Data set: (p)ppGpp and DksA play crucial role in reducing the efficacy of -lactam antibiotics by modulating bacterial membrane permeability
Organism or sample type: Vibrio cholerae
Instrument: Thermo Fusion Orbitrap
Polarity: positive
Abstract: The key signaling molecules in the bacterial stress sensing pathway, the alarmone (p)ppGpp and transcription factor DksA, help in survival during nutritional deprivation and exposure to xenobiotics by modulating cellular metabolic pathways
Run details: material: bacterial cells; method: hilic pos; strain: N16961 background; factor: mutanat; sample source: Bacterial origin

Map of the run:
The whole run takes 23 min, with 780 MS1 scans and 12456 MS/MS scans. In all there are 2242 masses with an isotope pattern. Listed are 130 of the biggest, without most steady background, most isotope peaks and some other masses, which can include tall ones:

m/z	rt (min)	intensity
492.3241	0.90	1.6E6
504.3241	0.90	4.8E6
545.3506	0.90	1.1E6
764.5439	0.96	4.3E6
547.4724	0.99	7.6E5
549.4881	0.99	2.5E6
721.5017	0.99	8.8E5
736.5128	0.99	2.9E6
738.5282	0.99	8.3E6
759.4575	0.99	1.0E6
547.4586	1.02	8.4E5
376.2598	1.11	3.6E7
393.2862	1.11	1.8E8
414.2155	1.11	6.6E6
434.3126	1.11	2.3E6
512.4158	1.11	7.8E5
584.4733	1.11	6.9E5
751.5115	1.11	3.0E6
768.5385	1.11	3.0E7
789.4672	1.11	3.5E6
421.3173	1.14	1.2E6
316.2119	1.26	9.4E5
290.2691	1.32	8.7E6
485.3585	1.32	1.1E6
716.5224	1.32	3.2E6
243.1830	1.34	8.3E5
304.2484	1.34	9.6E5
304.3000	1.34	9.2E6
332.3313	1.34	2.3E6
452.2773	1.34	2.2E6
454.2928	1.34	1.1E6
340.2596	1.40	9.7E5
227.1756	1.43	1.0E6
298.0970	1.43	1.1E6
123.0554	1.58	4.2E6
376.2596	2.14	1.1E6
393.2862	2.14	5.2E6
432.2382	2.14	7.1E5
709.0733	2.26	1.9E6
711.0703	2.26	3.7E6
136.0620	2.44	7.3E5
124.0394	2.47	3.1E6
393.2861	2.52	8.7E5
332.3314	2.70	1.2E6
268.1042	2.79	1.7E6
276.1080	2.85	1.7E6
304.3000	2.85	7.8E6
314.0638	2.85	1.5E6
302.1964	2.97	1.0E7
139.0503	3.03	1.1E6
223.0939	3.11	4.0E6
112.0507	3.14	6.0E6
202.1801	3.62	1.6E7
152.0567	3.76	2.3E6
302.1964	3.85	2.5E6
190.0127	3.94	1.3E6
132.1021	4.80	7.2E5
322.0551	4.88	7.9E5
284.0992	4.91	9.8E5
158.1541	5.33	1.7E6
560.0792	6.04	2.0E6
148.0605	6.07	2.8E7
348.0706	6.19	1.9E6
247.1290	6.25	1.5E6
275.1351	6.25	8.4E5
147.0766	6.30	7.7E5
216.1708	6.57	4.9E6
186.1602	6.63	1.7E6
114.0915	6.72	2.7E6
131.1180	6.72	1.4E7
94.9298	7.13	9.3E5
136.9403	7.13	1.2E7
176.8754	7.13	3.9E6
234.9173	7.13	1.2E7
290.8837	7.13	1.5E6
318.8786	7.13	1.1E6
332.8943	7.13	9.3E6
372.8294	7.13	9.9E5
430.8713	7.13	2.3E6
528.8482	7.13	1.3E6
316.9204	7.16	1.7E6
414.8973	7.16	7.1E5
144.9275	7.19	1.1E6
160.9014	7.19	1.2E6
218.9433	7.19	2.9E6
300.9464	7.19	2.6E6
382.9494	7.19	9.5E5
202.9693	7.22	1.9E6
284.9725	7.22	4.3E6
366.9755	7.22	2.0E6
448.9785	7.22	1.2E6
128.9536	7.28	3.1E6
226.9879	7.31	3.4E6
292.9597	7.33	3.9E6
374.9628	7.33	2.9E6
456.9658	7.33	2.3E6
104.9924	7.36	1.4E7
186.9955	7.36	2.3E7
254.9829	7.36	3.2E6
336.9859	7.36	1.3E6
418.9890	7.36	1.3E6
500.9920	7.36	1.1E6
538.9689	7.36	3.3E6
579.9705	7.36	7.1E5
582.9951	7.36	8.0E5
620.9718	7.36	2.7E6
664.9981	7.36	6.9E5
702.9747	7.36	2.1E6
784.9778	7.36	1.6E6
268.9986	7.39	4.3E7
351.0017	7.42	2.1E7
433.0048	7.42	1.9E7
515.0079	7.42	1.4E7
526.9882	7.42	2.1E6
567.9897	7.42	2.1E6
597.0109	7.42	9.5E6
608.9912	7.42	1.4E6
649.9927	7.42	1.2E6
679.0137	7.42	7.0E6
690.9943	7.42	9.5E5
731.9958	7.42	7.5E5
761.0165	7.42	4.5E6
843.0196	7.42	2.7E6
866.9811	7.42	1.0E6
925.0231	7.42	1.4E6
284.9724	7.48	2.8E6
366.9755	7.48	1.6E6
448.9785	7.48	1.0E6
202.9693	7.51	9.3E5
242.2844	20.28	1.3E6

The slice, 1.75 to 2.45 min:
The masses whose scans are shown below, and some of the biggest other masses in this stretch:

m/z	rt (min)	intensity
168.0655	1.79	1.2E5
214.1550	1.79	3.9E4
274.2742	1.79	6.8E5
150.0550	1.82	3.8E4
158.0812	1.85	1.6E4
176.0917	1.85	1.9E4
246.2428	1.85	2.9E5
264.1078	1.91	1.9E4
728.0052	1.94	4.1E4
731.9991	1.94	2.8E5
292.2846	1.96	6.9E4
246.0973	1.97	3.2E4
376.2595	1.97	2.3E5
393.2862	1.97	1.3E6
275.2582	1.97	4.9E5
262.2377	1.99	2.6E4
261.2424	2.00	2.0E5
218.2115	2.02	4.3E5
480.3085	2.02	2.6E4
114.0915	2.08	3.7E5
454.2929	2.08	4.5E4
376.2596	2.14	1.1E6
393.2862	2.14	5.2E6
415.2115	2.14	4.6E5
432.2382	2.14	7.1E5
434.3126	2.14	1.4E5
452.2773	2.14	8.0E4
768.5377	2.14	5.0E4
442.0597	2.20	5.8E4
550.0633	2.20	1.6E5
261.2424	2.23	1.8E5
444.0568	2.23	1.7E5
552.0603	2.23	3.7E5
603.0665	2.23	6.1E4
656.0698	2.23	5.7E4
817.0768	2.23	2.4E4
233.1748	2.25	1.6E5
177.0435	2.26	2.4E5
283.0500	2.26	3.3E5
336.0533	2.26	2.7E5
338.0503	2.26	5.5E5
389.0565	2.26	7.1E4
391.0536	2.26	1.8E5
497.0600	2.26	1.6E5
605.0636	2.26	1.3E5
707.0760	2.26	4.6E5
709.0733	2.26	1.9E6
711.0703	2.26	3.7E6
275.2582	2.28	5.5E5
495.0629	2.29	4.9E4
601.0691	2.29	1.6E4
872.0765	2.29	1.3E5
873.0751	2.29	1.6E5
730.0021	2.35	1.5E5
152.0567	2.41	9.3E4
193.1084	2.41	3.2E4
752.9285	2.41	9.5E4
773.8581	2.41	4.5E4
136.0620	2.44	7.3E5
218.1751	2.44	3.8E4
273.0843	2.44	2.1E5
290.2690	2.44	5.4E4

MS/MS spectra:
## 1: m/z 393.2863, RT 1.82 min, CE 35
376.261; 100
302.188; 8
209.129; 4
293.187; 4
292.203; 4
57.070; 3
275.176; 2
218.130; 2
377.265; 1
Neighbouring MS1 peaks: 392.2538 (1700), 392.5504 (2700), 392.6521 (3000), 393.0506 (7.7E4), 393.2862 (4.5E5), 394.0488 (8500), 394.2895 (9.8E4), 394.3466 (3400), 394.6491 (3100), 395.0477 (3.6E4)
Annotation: [M+NH4]+ of C21H33N3O3; best candidate, uncertain: CC(C)(C)C(=O)Nc1cc(NC(=O)C(C)(C)C)cc(NC(=O)C(C)(C)C)c1. Class: Benzene and substituted derivatives.
Structure candidates for C21H33N3O3 [M+NH4]+, most likely first: CC(C)(C)C(=O)Nc1cc(NC(=O)C(C)(C)C)cc(NC(=O)C(C)(C)C)c1 0.66; N-[3,5-bis(2-methylbutanoylamino)phenyl]-2-methylbutanamide, CCC(C)C(=O)Nc1cc(NC(=O)C(C)CC)cc(NC(=O)C(C)CC)c1 0.05; other 0.29
Fragment ions: 376.261: C21H34N3O3+ (loss of NH3)

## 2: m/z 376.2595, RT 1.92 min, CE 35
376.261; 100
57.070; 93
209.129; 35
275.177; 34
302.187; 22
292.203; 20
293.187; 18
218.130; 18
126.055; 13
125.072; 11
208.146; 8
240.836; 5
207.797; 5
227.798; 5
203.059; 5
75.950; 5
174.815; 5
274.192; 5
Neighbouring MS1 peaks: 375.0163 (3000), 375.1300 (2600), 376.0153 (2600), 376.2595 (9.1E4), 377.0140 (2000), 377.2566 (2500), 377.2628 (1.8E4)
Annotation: Comes out with scan 1, and together they fit one molecule, C21H33N3O3, as [M+NH4]+ there and [M+H]+ here. The ion is then C21H34N3O3+.
Fragment ions: 376.261: C21H34N3O3+ precursor; 302.187: C17H24N3O2+ (loss of C4H10O); 293.187: C16H25N2O3+ (loss of C5H9N); 292.203: C16H26N3O2+ (loss of C5H8O); 275.177: C16H23N2O2+; 274.192: C16H24N3O+; 218.130: C12H16N3O+; 209.129: C11H17N2O2+; 208.146: C11H18N3O+; 126.055: C6H8NO2+; 125.072: C6H9N2O+; 57.070: C4H9+

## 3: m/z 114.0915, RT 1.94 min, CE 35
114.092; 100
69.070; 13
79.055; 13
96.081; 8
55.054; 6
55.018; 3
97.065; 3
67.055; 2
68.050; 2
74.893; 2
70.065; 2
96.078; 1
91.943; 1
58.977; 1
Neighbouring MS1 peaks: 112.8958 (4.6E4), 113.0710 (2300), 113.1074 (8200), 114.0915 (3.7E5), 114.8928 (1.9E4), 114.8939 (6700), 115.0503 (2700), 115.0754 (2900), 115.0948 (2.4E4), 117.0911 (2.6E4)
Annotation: Composition C6H12NO+; not identified further.
Fragment ions: 114.092: C6H12NO+ precursor; 97.065: C6H9O+ (loss of NH3); 96.081: C6H10N+ (loss of H2O); 79.055: C6H7+ (loss of H2O + NH3); 70.065: C4H8N+ (loss of C2H4O); 69.070: C5H9+ (loss of CH3NO); 68.050: C4H6N+ (loss of C2H6O); 67.055: C5H7+ (loss of CH5NO); 55.054: C4H7+ (loss of C2H5NO); 55.018: C3H3O+ (loss of C3H9N)

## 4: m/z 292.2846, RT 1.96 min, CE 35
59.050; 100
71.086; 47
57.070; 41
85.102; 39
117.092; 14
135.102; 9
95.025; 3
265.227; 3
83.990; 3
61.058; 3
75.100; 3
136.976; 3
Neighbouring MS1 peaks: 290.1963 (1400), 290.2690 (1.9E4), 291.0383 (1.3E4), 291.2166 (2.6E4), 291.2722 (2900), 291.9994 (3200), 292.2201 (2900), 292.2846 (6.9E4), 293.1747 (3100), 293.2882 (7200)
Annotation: Likely formula C16H34O3 ([M+NH4]+, ion C16H38NO3+).
Fragment ions: 135.102: C6H15O3+; 117.092: C6H13O2+; 85.102: C6H13+; 71.086: C5H11+; 59.050: C3H7O+; 57.070: C4H9+

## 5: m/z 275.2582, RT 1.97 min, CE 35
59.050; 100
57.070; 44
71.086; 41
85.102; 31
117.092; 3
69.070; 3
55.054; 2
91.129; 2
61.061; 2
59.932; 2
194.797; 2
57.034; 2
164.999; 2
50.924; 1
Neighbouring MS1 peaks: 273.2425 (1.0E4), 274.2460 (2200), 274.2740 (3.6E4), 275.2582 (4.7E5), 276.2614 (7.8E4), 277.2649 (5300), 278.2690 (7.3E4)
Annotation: Likely formula C16H34O3 ([M+H]+, ion C16H35O3+).
Structure candidates for C16H34O3 [M+H]+, most likely first: 1-(1-decoxypropan-2-yloxy)propan-2-ol, CCCCCCCCCCOCC(C)OCC(C)O 0.11; CC(C)CCCC(C)CCOCC(C)OCC(C)O (in silico) 0.08; other 0.81
Fragment ions: 85.102: C6H13+; 71.086: C5H11+; 59.050: C3H7O+; 57.070: C4H9+

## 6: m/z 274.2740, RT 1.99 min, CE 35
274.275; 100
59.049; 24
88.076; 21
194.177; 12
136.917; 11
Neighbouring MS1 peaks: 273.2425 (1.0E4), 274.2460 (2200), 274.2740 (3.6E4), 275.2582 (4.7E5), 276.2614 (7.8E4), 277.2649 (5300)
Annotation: Composition C16H36NO2+; not identified further.
Fragment ions: 274.275: C16H36NO2+ precursor; 88.076: C4H10NO+; 59.049: C3H7O+

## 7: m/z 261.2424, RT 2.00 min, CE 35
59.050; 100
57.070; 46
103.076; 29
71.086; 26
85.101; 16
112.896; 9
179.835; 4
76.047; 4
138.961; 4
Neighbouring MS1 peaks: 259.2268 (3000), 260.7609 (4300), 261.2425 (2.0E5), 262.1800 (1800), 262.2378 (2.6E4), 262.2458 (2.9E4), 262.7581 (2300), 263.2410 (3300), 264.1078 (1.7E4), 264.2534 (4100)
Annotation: Likely formula C15H32O3 ([M+H]+, ion C15H33O3+).
Structure candidates for C15H32O3 [M+H]+, most likely first: 1-[2-(2-methoxyethoxy)ethoxy]decane, CCCCCCCCCCOCCOCCOC 0.45; other 0.55
Fragment ions: 103.076: C5H11O2+; 85.101: C6H13+; 71.086: C5H11+; 59.050: C3H7O+; 57.070: C4H9+

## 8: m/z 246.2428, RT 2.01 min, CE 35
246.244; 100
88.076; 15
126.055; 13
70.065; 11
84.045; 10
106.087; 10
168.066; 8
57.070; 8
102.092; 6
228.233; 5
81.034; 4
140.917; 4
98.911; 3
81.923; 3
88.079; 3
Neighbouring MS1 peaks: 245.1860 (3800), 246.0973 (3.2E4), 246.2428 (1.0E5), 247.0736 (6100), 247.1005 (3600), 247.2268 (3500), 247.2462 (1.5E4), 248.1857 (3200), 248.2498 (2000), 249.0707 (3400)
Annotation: Composition C14H32NO2+; not identified further.
Fragment ions: 246.244: C14H32NO2+ precursor; 228.233: C14H30NO+ (loss of H2O); 57.070: C4H9+

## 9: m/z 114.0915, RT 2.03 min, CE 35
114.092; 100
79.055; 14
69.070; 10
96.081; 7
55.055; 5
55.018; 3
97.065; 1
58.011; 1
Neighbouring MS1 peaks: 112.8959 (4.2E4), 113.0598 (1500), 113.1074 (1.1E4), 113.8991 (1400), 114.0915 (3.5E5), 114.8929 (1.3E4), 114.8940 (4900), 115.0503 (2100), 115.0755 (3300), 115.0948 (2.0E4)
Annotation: Composition C6H12NO+; not identified further.
Fragment ions: 114.092: C6H12NO+ precursor; 97.065: C6H9O+ (loss of NH3); 96.081: C6H10N+ (loss of H2O); 79.055: C6H7+ (loss of H2O + NH3); 69.070: C5H9+ (loss of CH3NO); 55.055: C4H7+ (loss of C2H5NO); 55.018: C3H3O+ (loss of C3H9N)

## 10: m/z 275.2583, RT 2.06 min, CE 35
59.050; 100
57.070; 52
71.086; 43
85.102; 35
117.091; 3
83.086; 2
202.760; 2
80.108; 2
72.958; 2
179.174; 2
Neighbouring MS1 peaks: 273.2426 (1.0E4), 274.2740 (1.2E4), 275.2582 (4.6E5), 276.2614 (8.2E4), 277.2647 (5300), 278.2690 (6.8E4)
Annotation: Likely formula C16H34O3 ([M+H]+, ion C16H35O3+).
Structure candidates for C16H34O3 [M+H]+, most likely first: 1-(1-decoxypropan-2-yloxy)propan-2-ol, CCCCCCCCCCOCC(C)OCC(C)O 0.11; CC(C)CCCC(C)CCOCC(C)OCC(C)O (in silico) 0.08; other 0.81
Fragment ions: 85.102: C6H13+; 71.086: C5H11+; 59.050: C3H7O+; 57.070: C4H9+

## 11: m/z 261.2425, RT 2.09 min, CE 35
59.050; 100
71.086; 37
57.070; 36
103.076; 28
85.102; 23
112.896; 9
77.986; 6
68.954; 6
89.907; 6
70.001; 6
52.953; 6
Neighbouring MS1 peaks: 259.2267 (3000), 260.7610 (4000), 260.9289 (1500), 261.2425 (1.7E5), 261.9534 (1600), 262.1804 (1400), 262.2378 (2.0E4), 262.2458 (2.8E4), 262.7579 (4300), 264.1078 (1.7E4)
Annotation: Likely formula C15H32O3 ([M+H]+, ion C15H33O3+). Class: Organooxygen compounds.
Structure candidates for C15H32O3 [M+H]+, most likely first: 1-[2-(2-methoxyethoxy)ethoxy]decane, CCCCCCCCCCOCCOCCOC 0.45; other 0.55
Fragment ions: 103.076: C5H11O2+; 85.102: C6H13+; 71.086: C5H11+; 59.050: C3H7O+; 57.070: C4H9+

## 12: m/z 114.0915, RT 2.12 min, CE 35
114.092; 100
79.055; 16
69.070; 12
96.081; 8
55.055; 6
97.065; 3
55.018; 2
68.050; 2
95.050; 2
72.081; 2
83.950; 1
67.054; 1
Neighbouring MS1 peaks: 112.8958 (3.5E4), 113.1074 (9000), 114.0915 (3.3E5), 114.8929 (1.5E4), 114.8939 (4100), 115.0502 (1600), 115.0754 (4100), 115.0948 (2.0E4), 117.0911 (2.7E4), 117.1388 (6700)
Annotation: Composition C6H12NO+; not identified further.
Fragment ions: 114.092: C6H12NO+ precursor; 97.065: C6H9O+ (loss of NH3); 96.081: C6H10N+ (loss of H2O); 79.055: C6H7+ (loss of H2O + NH3); 72.081: C4H10N+ (loss of C2H2O); 69.070: C5H9+ (loss of CH3NO); 68.050: C4H6N+ (loss of C2H6O); 67.054: C5H7+ (loss of CH5NO); 55.055: C4H7+ (loss of C2H5NO); 55.018: C3H3O+ (loss of C3H9N)

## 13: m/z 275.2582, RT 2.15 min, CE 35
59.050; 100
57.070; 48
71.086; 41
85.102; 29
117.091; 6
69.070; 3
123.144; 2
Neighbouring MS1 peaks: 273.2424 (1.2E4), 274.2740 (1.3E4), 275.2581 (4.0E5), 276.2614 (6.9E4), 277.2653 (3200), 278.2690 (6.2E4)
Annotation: Likely formula C16H34O3 ([M+H]+, ion C16H35O3+).
Structure candidates for C16H34O3 [M+H]+, most likely first: 1-(1-decoxypropan-2-yloxy)propan-2-ol, CCCCCCCCCCOCC(C)OCC(C)O 0.11; CC(C)CCCC(C)CCOCC(C)OCC(C)O (in silico) 0.08; other 0.81
Fragment ions: 117.091: C6H13O2+; 85.102: C6H13+; 71.086: C5H11+; 59.050: C3H7O+; 57.070: C4H9+

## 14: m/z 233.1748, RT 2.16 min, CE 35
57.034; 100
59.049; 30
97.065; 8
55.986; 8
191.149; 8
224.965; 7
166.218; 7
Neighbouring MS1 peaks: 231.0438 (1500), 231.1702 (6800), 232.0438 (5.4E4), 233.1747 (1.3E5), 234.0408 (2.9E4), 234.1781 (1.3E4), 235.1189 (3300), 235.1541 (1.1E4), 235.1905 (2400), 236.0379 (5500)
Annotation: Composition C12H25O4+; not identified further.
Fragment ions: 97.065: C6H9O+; 59.049: C3H7O+; 57.034: C3H5O+

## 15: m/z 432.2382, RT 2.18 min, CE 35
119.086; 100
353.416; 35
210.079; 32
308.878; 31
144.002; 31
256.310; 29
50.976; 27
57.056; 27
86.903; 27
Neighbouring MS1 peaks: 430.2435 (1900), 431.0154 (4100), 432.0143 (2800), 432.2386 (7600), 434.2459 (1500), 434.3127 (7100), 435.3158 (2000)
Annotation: Ion formula probably C24H34NO6+. This ion alone may not settle the call. Much of the strong signal is not assigned to this ion.

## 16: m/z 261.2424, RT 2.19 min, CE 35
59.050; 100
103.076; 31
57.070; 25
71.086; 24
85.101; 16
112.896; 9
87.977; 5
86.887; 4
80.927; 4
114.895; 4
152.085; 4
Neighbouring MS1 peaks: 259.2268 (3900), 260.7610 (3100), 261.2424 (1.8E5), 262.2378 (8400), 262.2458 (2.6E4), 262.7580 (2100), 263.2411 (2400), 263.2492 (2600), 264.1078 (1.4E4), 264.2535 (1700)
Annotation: Likely formula C15H32O3 ([M+H]+, ion C15H33O3+). Class: Organooxygen compounds.
Structure candidates for C15H32O3 [M+H]+, most likely first: 1-[2-(2-methoxyethoxy)ethoxy]decane, CCCCCCCCCCOCCOCCOC 0.45; other 0.55
Fragment ions: 103.076: C5H11O2+; 85.101: C6H13+; 71.086: C5H11+; 59.050: C3H7O+; 57.070: C4H9+

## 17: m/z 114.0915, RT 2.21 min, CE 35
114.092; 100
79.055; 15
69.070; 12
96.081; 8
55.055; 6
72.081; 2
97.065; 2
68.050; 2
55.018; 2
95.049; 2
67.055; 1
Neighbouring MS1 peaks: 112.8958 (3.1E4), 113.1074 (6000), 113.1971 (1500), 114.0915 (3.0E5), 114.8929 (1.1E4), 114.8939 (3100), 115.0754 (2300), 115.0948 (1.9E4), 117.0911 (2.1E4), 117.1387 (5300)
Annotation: Composition C6H12NO+; not identified further.
Fragment ions: 114.092: C6H12NO+ precursor; 97.065: C6H9O+ (loss of NH3); 96.081: C6H10N+ (loss of H2O); 79.055: C6H7+ (loss of H2O + NH3); 72.081: C4H10N+ (loss of C2H2O); 69.070: C5H9+ (loss of CH3NO); 68.050: C4H6N+ (loss of C2H6O); 67.055: C5H7+ (loss of CH5NO); 55.055: C4H7+ (loss of C2H5NO); 55.018: C3H3O+ (loss of C3H9N)

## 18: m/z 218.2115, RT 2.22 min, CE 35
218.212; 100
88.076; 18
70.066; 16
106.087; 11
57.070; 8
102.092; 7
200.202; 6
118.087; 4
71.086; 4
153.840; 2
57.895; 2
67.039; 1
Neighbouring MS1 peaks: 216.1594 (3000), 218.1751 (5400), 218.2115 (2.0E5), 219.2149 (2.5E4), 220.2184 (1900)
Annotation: Composition C12H28NO2+; not identified further. Class: Organonitrogen compounds.
Fragment ions: 218.212: C12H28NO2+ precursor; 200.202: C12H26NO+ (loss of H2O); 118.087: C5H12NO2+; 106.087: C4H12NO2+; 102.092: C5H12NO+; 88.076: C4H10NO+; 71.086: C5H11+; 70.066: C4H8N+; 57.070: C4H9+

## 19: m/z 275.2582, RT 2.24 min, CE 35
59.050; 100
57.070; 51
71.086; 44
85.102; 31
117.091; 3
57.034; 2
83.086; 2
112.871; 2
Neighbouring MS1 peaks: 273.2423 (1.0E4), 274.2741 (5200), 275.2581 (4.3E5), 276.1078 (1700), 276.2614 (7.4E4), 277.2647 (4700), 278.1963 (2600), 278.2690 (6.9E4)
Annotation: Likely formula C16H34O3 ([M+H]+, ion C16H35O3+).
Structure candidates for C16H34O3 [M+H]+, most likely first: 1-(1-decoxypropan-2-yloxy)propan-2-ol, CCCCCCCCCCOCC(C)OCC(C)O 0.11; CC(C)CCCC(C)CCOCC(C)OCC(C)O (in silico) 0.08; other 0.81
Fragment ions: 85.102: C6H13+; 71.086: C5H11+; 59.050: C3H7O+; 57.070: C4H9+

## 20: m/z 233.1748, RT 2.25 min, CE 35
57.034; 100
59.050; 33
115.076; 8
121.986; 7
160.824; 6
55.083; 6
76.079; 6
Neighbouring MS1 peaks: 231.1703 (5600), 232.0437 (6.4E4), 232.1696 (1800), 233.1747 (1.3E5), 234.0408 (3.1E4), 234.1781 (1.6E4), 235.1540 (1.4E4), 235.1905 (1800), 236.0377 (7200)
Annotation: Composition C12H25O4+; not identified further.
Structure candidates, most likely first: C=CCOCC(C)OCC(C)OCC(C)O as [M+H]+ 0.05; Tetrapropylene glycol, CC(O)COC(C)COC(C)COC(C)CO as [M+H-H2O]+ 0.05; other 0.90
Fragment ions: 115.076: C6H11O2+; 59.050: C3H7O+; 57.034: C3H5O+

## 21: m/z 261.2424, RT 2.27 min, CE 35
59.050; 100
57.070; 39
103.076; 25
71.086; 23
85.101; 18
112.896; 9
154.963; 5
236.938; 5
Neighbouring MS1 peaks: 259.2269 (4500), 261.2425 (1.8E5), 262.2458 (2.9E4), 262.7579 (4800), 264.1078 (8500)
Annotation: Likely formula C15H32O3 ([M+H]+, ion C15H33O3+). Class: Organooxygen compounds.
Structure candidates for C15H32O3 [M+H]+, most likely first: 1-[2-(2-methoxyethoxy)ethoxy]decane, CCCCCCCCCCOCCOCCOC 0.45; other 0.55
Fragment ions: 103.076: C5H11O2+; 85.101: C6H13+; 71.086: C5H11+; 59.050: C3H7O+; 57.070: C4H9+

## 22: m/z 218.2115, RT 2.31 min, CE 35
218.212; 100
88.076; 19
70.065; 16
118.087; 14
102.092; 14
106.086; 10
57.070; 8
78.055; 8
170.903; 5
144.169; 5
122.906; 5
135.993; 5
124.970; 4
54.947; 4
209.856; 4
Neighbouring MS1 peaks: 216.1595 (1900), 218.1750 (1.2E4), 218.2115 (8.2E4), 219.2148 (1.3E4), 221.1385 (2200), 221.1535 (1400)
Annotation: Composition C12H28NO2+; not identified further.
Fragment ions: 218.212: C12H28NO2+ precursor; 118.087: C5H12NO2+; 106.086: C4H12NO2+; 102.092: C5H12NO+; 88.076: C4H10NO+; 78.055: C2H8NO2+; 70.065: C4H8N+; 57.070: C4H9+

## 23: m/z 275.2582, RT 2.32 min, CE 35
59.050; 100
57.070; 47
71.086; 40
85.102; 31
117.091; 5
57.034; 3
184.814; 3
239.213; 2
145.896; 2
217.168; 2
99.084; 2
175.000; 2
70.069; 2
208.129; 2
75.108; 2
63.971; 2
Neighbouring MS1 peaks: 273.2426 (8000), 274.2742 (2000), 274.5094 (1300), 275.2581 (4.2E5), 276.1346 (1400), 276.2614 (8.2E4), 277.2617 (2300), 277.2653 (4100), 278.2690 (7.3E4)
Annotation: Likely formula C16H34O3 ([M+H]+, ion C16H35O3+).
Structure candidates for C16H34O3 [M+H]+, most likely first: 1-(1-decoxypropan-2-yloxy)propan-2-ol, CCCCCCCCCCOCC(C)OCC(C)O 0.11; CC(C)CCCC(C)CCOCC(C)OCC(C)O (in silico) 0.08; other 0.81
Fragment ions: 117.091: C6H13O2+; 85.102: C6H13+; 71.086: C5H11+; 59.050: C3H7O+; 57.070: C4H9+

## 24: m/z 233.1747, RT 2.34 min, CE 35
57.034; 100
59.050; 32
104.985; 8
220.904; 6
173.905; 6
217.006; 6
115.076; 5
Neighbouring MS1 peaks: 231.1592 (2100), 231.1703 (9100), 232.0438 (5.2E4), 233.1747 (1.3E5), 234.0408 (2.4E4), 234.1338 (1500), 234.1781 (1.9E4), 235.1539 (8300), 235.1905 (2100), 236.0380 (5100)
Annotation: Composition C12H25O4+; not identified further.
Structure candidates, most likely first: C=CCOCC(C)OCC(C)OCC(C)O as [M+H]+ 0.05; Tetrapropylene glycol, CC(O)COC(C)COC(C)COC(C)CO as [M+H-H2O]+ 0.05; other 0.90
Fragment ions: 115.076: C6H11O2+; 59.050: C3H7O+; 57.034: C3H5O+

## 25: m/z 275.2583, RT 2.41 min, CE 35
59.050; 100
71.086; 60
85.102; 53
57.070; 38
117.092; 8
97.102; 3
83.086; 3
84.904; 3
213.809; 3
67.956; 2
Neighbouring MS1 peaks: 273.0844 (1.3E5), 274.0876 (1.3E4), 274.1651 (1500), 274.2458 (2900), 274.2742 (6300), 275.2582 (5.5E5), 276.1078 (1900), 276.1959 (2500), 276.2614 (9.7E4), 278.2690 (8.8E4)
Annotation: Likely formula C16H34O3 ([M+H]+, ion C16H35O3+).
Structure candidates for C16H34O3 [M+H]+, most likely first: 1-(1-decoxypropan-2-yloxy)propan-2-ol, CCCCCCCCCCOCC(C)OCC(C)O 0.11; CC(C)CCCC(C)CCOCC(C)OCC(C)O (in silico) 0.08; other 0.81
Fragment ions: 117.092: C6H13O2+; 85.102: C6H13+; 71.086: C5H11+; 59.050: C3H7O+; 57.070: C4H9+

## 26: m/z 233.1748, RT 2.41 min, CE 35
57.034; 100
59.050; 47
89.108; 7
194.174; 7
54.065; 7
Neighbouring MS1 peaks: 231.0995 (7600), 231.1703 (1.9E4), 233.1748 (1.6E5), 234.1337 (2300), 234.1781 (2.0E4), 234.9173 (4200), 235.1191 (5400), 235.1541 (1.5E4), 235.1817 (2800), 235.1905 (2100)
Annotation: Composition C12H25O4+; not identified further.
Structure candidates, most likely first: Tetrapropylene glycol, CC(O)COC(C)COC(C)COC(C)CO as [M+H-H2O]+ 0.12; 3-[3-(3-prop-2-enoxypropoxy)propoxy]propan-1-ol, C=CCOCCCOCCCOCCCO as [M+H]+ 0.06; other 0.82
Fragment ions: 59.050: C3H7O+; 57.034: C3H5O+

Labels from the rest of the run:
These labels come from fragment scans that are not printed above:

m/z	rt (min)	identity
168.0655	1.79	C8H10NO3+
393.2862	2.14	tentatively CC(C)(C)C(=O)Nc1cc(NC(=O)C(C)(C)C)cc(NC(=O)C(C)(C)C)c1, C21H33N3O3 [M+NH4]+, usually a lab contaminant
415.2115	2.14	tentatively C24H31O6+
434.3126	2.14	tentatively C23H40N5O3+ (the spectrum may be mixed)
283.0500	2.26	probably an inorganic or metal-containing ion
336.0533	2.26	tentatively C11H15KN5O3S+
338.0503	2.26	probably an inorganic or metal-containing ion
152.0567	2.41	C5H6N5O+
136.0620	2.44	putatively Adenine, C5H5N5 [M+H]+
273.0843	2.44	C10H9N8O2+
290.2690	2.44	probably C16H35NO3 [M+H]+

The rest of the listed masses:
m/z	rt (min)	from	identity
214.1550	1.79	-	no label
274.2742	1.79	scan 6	C16H36NO2+
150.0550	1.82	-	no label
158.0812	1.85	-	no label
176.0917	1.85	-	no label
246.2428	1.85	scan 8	C14H32NO2+
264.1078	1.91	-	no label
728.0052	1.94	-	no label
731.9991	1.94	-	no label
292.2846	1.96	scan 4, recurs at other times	probably C16H34O3 [M+NH4]+ (perhaps background, or a peak's tail)
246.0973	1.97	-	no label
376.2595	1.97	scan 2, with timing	probably [M+H]+ of the molecule that gives 393.2862 (C21H33N3O3), usually a lab contaminant
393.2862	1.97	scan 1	tentatively CC(C)(C)C(=O)Nc1cc(NC(=O)C(C)(C)C)cc(NC(=O)C(C)(C)C)c1, C21H33N3O3 [M+NH4]+, usually a lab contaminant
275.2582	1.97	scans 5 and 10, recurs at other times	probably C16H34O3 [M+H]+ (perhaps background, or a peak's tail)
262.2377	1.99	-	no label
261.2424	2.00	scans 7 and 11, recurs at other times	probably C15H32O3 [M+H]+ (perhaps background, or a peak's tail)
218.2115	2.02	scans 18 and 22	C12H28NO2+
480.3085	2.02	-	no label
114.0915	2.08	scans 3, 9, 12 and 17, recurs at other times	C6H12NO+ (perhaps background, or a peak's tail)
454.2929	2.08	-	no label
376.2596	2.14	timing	probably [M+H]+ of the molecule that gives 393.2862 (C21H33N3O3), usually a lab contaminant
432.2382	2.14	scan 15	tentatively C24H34NO6+ (the spectrum may be mixed)
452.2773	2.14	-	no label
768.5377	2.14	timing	probably [2M+NH4]+ of the molecule that gives 393.2862 (C21H33N3O3), usually a lab contaminant
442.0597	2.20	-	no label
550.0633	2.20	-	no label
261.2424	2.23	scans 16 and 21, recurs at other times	probably C15H32O3 [M+H]+ (perhaps background, or a peak's tail)
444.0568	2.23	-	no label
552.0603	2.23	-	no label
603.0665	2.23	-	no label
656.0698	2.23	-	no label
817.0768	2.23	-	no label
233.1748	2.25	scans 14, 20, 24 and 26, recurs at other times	C12H25O4+ (perhaps background, or a peak's tail)
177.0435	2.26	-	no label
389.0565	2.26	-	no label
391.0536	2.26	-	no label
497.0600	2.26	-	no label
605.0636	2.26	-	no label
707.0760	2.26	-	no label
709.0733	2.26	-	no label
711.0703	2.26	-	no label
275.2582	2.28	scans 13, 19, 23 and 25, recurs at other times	probably C16H34O3 [M+H]+ (perhaps background, or a peak's tail)
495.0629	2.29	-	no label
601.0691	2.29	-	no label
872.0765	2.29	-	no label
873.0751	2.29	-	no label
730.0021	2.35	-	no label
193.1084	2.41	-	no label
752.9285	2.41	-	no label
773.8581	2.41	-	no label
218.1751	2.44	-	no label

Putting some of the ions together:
- At 1.97 min, 2 masses probably come from one molecule, tentatively CC(C)(C)C(=O)Nc1cc(NC(=O)C(C)(C)C)cc(NC(=O)C(C)(C)C)c1 (C21H33N3O3), usually a lab contaminant: 393.2862 [M+NH4]+ and 376.2595 [M+H]+.
- At 2.14 min, 3 masses probably come from one molecule, tentatively CC(C)(C)C(=O)Nc1cc(NC(=O)C(C)(C)C)cc(NC(=O)C(C)(C)C)c1 (C21H33N3O3), usually a lab contaminant: 393.2862 [M+NH4]+, 376.2596 [M+H]+ and 768.5377 [2M+NH4]+.